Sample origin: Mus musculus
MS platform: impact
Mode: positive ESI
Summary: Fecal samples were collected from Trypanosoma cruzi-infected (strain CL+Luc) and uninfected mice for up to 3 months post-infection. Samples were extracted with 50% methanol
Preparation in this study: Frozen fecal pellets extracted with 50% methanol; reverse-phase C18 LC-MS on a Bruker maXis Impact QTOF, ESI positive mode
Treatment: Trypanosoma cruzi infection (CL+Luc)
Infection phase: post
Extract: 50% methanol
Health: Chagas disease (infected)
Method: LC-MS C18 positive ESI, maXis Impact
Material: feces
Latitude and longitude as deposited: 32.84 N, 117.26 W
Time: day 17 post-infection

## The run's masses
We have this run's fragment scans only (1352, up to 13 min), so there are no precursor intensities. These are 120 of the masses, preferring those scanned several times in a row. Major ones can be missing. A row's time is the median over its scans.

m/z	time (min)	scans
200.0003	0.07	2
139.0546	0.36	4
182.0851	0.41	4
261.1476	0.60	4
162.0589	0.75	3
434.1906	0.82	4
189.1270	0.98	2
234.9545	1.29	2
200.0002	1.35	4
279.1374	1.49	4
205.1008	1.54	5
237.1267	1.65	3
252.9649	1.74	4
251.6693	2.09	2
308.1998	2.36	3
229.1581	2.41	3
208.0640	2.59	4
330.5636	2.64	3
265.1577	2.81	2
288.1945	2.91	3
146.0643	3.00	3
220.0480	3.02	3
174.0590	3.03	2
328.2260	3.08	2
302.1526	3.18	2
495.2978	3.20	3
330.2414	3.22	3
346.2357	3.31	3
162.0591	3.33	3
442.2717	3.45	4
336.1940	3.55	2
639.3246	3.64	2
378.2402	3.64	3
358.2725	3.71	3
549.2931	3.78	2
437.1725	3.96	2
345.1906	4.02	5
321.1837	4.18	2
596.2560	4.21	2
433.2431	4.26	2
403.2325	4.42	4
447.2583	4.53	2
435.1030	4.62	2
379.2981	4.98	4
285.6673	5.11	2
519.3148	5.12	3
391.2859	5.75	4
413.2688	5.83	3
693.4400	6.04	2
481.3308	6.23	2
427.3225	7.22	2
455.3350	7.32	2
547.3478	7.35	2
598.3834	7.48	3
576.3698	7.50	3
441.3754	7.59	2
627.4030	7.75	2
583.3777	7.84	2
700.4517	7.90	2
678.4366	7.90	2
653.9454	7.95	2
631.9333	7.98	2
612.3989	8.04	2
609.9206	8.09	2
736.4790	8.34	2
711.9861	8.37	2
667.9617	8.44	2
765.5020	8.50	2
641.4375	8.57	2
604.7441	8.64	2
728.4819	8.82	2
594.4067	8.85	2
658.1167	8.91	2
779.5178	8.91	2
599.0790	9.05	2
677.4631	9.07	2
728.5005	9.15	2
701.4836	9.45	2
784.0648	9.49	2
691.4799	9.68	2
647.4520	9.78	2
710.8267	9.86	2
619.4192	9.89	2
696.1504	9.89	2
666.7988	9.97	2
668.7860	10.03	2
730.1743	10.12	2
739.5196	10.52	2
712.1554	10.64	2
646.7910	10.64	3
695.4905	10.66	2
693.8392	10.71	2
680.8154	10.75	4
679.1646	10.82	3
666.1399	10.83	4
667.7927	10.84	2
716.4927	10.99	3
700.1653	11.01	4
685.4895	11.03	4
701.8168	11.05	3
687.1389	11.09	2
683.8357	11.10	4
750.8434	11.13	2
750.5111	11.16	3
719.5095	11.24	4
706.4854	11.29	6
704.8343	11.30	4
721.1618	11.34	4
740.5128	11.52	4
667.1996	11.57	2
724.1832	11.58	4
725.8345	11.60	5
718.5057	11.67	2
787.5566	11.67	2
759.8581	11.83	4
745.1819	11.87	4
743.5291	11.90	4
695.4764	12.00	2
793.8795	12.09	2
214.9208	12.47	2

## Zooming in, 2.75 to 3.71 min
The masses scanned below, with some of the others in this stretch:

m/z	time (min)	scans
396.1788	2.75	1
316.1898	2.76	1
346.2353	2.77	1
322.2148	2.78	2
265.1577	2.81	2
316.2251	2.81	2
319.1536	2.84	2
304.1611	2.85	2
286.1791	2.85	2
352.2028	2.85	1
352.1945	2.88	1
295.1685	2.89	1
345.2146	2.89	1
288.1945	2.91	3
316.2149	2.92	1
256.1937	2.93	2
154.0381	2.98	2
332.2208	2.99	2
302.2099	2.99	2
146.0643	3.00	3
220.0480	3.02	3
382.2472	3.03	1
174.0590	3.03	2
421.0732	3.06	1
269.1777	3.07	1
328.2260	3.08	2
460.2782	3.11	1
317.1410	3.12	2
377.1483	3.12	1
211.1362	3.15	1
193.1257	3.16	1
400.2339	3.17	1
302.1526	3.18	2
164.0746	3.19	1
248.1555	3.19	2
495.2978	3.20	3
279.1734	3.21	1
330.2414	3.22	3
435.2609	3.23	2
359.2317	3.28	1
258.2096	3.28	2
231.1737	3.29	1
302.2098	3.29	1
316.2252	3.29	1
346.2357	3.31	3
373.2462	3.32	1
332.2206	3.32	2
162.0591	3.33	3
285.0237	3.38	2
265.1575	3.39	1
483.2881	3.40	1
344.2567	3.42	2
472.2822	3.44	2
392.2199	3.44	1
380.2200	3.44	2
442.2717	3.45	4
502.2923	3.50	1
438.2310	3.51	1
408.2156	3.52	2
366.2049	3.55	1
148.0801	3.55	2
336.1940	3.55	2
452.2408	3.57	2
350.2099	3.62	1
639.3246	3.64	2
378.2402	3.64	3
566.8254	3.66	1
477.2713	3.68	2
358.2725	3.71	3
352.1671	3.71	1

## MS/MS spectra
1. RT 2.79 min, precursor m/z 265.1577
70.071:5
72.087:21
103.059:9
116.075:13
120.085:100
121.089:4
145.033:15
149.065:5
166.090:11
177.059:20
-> Likely formula C14H20N2O3 ([M+H]+, ion C14H21N2O3+). Much of the strong signal is not assigned to this ion.

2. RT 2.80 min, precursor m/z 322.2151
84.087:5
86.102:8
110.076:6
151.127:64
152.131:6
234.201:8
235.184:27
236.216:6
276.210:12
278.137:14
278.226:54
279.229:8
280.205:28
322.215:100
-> Mass differences fit C2H2O to 280.205, CO2 to 278.226, CH2O2 to 276.210.

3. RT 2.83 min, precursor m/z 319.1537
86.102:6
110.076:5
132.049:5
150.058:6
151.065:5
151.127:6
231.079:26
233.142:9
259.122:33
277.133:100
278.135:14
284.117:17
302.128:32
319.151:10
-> Mass differences fit NH3 to 302.128, H2O + NH3 to 284.117. Fragment formulas: 302.128 C14H16N5O3+, 277.133 C13H17N4O3+, 259.122 C13H15N4O2+. Best ion formula, uncertain: C14H19N6O3+.

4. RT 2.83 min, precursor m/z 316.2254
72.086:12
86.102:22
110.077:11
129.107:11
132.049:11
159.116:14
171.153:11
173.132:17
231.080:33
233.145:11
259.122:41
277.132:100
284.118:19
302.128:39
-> Best ion formula, uncertain: C15H30N3O4+. A better scan would help confirm this. Much of the strong signal is not assigned to this ion.

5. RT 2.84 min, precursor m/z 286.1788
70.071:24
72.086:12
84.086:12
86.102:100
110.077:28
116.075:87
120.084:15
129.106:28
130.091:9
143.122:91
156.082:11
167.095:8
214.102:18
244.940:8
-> Likely formula C13H23N3O4 ([M+H]+, ion C13H24N3O4+). Much of the strong signal is not assigned to this ion.

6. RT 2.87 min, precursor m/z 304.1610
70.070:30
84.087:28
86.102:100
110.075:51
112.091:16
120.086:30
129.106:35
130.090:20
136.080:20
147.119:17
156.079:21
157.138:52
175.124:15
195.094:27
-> Not annotated.

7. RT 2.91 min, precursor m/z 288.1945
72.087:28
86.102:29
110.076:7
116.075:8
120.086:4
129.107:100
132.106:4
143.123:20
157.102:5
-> Likely formula C13H25N3O4 ([M+H]+, ion C13H26N3O4+). Much of the strong signal is not assigned to this ion.

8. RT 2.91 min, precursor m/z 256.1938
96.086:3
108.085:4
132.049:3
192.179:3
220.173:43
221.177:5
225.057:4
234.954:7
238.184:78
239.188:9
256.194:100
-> Mass differences fit H2O to 238.184, 2 H2O to 220.173. Likely formula C14H25NO3 ([M+H]+, ion C14H26NO3+). A better scan would help confirm this.

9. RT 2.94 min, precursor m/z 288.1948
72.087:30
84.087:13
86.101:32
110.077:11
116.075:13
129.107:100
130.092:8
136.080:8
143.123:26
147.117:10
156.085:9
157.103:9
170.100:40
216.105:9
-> Peaks explained: 157.103 C12H13+, 147.117 C11H15+. Likely formula C13H25N3O4 ([M+H]+, ion C13H26N3O4+). Much of the strong signal is not assigned to this ion.

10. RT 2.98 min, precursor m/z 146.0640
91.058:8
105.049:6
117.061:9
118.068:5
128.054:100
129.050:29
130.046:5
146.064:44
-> Mass differences fit H2O to 128.054. Likely formula C6H11NOS ([M+H]+, ion C6H12NOS+). A better scan would help confirm this.

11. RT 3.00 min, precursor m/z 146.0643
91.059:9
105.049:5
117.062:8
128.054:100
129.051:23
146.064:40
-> Mass differences fit H2O to 128.054. Likely formula C6H11NOS ([M+H]+, ion C6H12NOS+). A better scan would help confirm this.

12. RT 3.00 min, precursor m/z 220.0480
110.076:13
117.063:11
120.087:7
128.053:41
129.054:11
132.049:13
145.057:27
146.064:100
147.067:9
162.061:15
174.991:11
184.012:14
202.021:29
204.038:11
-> Mass differences fit C2H7N to 174.991. Formula candidates: C8H14NO2S2+, score 0.19.

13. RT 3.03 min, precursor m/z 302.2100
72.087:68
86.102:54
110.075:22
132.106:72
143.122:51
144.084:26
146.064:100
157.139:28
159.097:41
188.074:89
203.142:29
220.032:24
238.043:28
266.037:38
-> Best ion formula, uncertain: C14H28N3O4+. A better scan would help confirm this. Much of the strong signal is not assigned to this ion.

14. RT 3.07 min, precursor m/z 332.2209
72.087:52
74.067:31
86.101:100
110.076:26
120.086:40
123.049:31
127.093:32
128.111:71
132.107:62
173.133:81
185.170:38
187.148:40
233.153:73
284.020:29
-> Likely formula C15H29N3O5 ([M+H]+, ion C15H30N3O5+). Much of the strong signal is not assigned to this ion.

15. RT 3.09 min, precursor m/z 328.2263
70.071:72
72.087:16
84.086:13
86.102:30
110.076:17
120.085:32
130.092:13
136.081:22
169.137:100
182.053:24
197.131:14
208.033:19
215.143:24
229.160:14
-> The ion is C16H30N3O4+. A better scan would help confirm this. Much of the strong signal is not assigned to this ion.

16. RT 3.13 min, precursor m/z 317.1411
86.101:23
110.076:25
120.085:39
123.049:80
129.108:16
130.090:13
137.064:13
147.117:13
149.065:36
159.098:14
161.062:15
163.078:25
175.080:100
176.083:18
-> Best ion formula, uncertain: C18H21O5+. A better scan would help confirm this. Much of the strong signal is not assigned to this ion.

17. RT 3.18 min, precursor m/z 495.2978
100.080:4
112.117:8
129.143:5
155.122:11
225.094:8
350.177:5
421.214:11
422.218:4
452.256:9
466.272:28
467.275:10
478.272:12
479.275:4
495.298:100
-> Mass differences fit NH3 to 478.272. Assigned product ions: 478.272 C28H36N3O4+, 466.272 C27H36N3O4+, 452.256 C26H34N3O4+, 421.214 C25H29N2O4+. Likely formula C28H38N4O4 ([M+H]+, ion C28H39N4O4+). Class: Macrolactams.
Structure candidates for C28H38N4O4 [M+H]+, most likely first: O=C1CC2NCCCNCCCCN(CCCN1)C(=O)CCc1ccc(O)c(c1)Oc1ccc2cc1 (in silico): 0.17; none of these: 0.83

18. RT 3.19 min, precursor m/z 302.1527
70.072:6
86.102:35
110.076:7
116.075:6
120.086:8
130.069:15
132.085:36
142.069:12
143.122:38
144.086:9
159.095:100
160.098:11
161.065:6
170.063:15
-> Best ion formula, uncertain: C16H20N3O3+. A better scan would help confirm this. Much of the strong signal is not assigned to this ion.

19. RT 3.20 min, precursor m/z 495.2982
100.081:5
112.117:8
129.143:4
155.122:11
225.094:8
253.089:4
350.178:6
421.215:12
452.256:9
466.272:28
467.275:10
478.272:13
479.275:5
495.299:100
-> Mass differences fit NH3 to 478.272. Assigned ions: 478.272 C28H36N3O4+, 466.272 C27H36N3O4+. Likely formula C28H38N4O4 ([M+H]+, ion C28H39N4O4+). Class: Macrolactams.
Structure candidates for C28H38N4O4 [M+H]+, most likely first: O=C1CC2NCCCNCCCCN(CCCN1)C(=O)CCc1ccc(O)c(c1)Oc1ccc2cc1 (in silico): 0.17; none of these: 0.83

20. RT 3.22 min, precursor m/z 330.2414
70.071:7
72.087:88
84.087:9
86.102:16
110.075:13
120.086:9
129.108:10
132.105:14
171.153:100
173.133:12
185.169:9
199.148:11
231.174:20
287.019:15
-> Best ion formula, uncertain: C16H32N3O4+. Much of the strong signal is not assigned to this ion.

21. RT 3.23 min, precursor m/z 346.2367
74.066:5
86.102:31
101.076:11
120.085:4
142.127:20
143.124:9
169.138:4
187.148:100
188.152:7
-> Best ion formula, uncertain: C16H32N3O5+. A better scan would help confirm this.

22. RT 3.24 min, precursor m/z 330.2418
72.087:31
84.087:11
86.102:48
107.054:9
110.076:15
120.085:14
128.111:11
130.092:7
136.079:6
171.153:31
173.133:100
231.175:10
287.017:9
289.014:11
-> Best ion formula, uncertain: C16H32N3O4+. A better scan would help confirm this. Much of the strong signal is not assigned to this ion.

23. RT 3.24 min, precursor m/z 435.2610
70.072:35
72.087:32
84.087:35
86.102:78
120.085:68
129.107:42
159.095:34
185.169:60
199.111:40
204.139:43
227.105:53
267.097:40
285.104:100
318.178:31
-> Unknown.

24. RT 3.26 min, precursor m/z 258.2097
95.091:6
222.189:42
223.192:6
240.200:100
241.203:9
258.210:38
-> Mass differences fit H2O to 240.200, 2 H2O to 222.189. Best ion formula, uncertain: C14H28NO3+. A better scan would help confirm this.
Structure candidates for C14H27NO3 [M+H]+, most likely first: CC1NC(CCCCCCCC(=O)O)CCC1O: 0.13; none of these: 0.87

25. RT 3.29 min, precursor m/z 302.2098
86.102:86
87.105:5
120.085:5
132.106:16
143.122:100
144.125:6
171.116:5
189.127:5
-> Likely formula C14H27N3O4 ([M+H]+, ion C14H28N3O4+). Much of the strong signal is not assigned to this ion.

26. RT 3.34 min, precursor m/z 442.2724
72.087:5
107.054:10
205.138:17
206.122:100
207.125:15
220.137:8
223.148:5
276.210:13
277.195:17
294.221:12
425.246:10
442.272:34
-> Best ion formula, uncertain: C25H36N3O4+. A better scan would help confirm this. Much of the strong signal is not assigned to this ion.

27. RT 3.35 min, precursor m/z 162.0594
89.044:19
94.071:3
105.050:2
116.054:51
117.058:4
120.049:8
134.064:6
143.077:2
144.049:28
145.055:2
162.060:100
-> Mass differences fit H2O to 144.049, CO to 134.064, C2H2O to 120.049, CH2O2 to 116.054. The ion is C6H12NO2S+. A better scan would help confirm this.

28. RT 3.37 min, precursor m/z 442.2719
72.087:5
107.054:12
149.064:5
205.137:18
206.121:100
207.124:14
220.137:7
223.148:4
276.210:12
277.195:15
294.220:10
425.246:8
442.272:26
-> Best ion formula, uncertain: C25H36N3O4+. A better scan would help confirm this. Much of the strong signal is not assigned to this ion.

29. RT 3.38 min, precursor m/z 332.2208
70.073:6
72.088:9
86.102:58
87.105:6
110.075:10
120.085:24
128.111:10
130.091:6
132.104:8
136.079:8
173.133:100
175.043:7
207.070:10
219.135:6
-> Assigned ions: 219.135 C9H19N2O4+, 173.133 C13H17+, 132.104 C6H14NO2+. Best ion formula, uncertain: C15H30N3O5+.
Structure candidates for C15H29N3O5 [M+H]+, most likely first: Ser-Leu-Leu, CC(C)CC(NC(=O)C(CC(C)C)NC(=O)C(N)CO)C(=O)O: 0.15; Ser-Ile-Ile, CCC(C)C(NC(=O)C(NC(=O)C(N)CO)C(C)CC)C(=O)O: 0.04; Thr-Val-Leu, CC(C)CC(NC(=O)C(NC(=O)C(N)C(C)O)C(C)C)C(=O)O: 0.04; Ser-Ile-Leu, CCC(C)C(NC(=O)C(N)CO)C(=O)NC(CC(C)C)C(=O)O: 0.04; Ser-Leu-Ile, CCC(C)C(NC(=O)C(CC(C)C)NC(=O)C(N)CO)C(=O)O: 0.03; none of these: 0.70

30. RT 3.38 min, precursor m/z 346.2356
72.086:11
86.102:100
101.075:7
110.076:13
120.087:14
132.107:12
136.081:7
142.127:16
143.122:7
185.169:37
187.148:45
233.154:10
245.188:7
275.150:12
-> Fragment formulas: 245.188 C12H25N2O3+, 233.154 C15H21O2+, 187.148 C14H19+. Likely formula C16H31N3O5 ([M+H]+, ion C16H32N3O5+). Much of the strong signal is not assigned to this ion.

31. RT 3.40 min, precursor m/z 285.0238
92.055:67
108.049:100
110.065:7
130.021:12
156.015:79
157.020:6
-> Likely Sulfachloropyridazine, Nc1ccc(S(=O)(=O)Nc2ccc(Cl)nn2)cc1 (C10H9ClN4O2S, [M+H]+). Much of the strong signal is not assigned to this ion.

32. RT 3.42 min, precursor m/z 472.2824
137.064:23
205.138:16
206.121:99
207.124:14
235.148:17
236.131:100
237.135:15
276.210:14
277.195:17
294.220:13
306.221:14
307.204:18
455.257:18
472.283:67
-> Mass differences fit NH3 to 455.257. Fragments: 455.257 C26H35N2O5+, 307.204 C17H27N2O3+, 294.220 C16H28N3O2+, 236.131 C13H18NO3+, 235.148 C18H19+. Best ion formula, uncertain: C26H38N3O5+.
Structure candidates for C26H37N3O5 [M+H]+, most likely first: COc1cc(CCC(=O)NCCCN(CCCCN)C(=O)CCc2ccc(O)cc2)ccc1O (in silico): 0.07; COc1cc(CCC(=O)NCCCCNCCCNC(=O)CCc2ccc(O)cc2)ccc1O (in silico): 0.03; none of these: 0.90

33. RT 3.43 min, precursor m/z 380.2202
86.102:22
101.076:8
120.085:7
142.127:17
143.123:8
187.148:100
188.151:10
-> Likely formula C19H29N3O5 ([M+H]+, ion C19H30N3O5+). Class: Polypeptides.
Structure candidates for C19H29N3O5 [M+H]+, most likely first: Thr-Leu-Phe, CC(C)CC(NC(=O)C(N)C(C)O)C(=O)NC(Cc1ccccc1)C(=O)O: 0.12; Thr-Ile-Phe, CCC(C)C(NC(=O)C(N)C(C)O)C(=O)NC(Cc1ccccc1)C(=O)O: 0.11; none of these: 0.77

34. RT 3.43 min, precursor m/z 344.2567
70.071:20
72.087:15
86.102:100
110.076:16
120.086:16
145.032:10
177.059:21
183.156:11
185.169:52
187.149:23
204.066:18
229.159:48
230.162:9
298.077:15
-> Fragment formulas: 229.159 C16H21O+, 187.149 C14H19+. Likely formula C17H33N3O4 ([M+H]+, ion C17H34N3O4+). Much of the strong signal is not assigned to this ion.

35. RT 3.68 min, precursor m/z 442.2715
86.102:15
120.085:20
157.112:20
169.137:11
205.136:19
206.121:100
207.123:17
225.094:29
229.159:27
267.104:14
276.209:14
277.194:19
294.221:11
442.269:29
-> Fragments: 225.094 C15H13O2+, 206.121 C12H16NO2+, 205.136 C12H17N2O+. Best ion formula, uncertain: C25H36N3O4+.
Structure candidates for C25H35N3O4 [M+H]+, most likely first: O=C(CCc1ccc(O)cc1)NCCCCNCCCNC(=O)CCc1ccc(O)cc1 (in silico): 0.07; NCCCCN(CCCNC(=O)CCc1ccc(O)cc1)C(=O)CCc1ccc(O)cc1 (in silico): 0.04; none of these: 0.89

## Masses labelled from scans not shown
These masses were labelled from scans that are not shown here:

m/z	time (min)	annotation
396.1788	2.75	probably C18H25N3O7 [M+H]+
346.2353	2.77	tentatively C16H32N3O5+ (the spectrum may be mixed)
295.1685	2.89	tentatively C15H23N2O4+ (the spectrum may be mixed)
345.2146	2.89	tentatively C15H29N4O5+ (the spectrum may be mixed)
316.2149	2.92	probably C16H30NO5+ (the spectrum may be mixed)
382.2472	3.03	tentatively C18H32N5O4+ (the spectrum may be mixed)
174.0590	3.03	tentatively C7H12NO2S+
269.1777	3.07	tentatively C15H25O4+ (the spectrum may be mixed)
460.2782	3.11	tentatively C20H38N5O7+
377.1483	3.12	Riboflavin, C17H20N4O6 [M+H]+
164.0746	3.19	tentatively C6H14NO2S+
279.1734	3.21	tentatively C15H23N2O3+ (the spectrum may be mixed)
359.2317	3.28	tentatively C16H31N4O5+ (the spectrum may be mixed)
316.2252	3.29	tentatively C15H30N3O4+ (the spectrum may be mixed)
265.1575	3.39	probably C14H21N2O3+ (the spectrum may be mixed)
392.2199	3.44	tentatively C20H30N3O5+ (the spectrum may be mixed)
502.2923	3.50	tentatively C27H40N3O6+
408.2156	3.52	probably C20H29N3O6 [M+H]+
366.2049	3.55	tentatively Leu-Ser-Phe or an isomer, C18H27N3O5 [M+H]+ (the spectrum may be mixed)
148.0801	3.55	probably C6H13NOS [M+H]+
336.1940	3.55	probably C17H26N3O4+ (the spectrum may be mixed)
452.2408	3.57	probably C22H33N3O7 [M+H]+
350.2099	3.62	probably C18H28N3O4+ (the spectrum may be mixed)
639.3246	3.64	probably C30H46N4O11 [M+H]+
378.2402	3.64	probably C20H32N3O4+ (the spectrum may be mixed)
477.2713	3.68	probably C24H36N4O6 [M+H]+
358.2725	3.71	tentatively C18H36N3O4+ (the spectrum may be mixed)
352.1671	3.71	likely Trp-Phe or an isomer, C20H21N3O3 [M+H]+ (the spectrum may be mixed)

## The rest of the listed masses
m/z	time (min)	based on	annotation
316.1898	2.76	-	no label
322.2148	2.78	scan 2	no label
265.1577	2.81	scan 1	probably C14H20N2O3 [M+H]+ (the spectrum may be mixed)
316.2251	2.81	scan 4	tentatively C15H30N3O4+ (the spectrum may be mixed)
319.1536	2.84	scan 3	tentatively C14H19N6O3+
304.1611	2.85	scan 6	no label
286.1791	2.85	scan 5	probably C13H23N3O4 [M+H]+ (the spectrum may be mixed)
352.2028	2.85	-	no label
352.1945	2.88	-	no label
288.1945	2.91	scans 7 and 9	probably C13H25N3O4 [M+H]+ (the spectrum may be mixed)
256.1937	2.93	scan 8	probably C14H25NO3 [M+H]+
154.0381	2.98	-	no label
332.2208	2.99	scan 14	probably C15H29N3O5 [M+H]+ (the spectrum may be mixed)
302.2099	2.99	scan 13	tentatively C14H28N3O4+ (the spectrum may be mixed)
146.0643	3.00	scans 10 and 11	probably C6H11NOS [M+H]+
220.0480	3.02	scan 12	no label
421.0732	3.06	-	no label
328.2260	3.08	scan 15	probably C16H30N3O4+ (the spectrum may be mixed)
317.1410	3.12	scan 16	tentatively C18H21O5+ (the spectrum may be mixed)
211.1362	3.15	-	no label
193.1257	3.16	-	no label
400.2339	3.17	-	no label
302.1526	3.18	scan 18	tentatively C16H20N3O3+ (the spectrum may be mixed)
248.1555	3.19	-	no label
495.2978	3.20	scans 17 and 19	probably C28H38N4O4 [M+H]+
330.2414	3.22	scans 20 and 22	tentatively C16H32N3O4+ (the spectrum may be mixed)
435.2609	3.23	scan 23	no label
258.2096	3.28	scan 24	tentatively C14H28NO3+
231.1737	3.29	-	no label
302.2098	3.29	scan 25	probably C14H27N3O4 [M+H]+ (the spectrum may be mixed)
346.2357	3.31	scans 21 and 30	probably C16H31N3O5 [M+H]+ (the spectrum may be mixed)
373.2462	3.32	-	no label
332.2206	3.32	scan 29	tentatively C15H30N3O5+
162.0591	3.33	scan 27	probably C6H12NO2S+
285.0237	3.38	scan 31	likely Sulfachloropyridazine, C10H9ClN4O2S [M+H]+ (the spectrum may be mixed), often an added standard
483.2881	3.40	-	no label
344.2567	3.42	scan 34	probably C17H33N3O4 [M+H]+ (the spectrum may be mixed)
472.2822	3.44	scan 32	tentatively C26H38N3O5+
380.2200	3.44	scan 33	probably C19H29N3O5 [M+H]+
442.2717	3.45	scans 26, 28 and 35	tentatively C25H36N3O4+ (the spectrum may be mixed)
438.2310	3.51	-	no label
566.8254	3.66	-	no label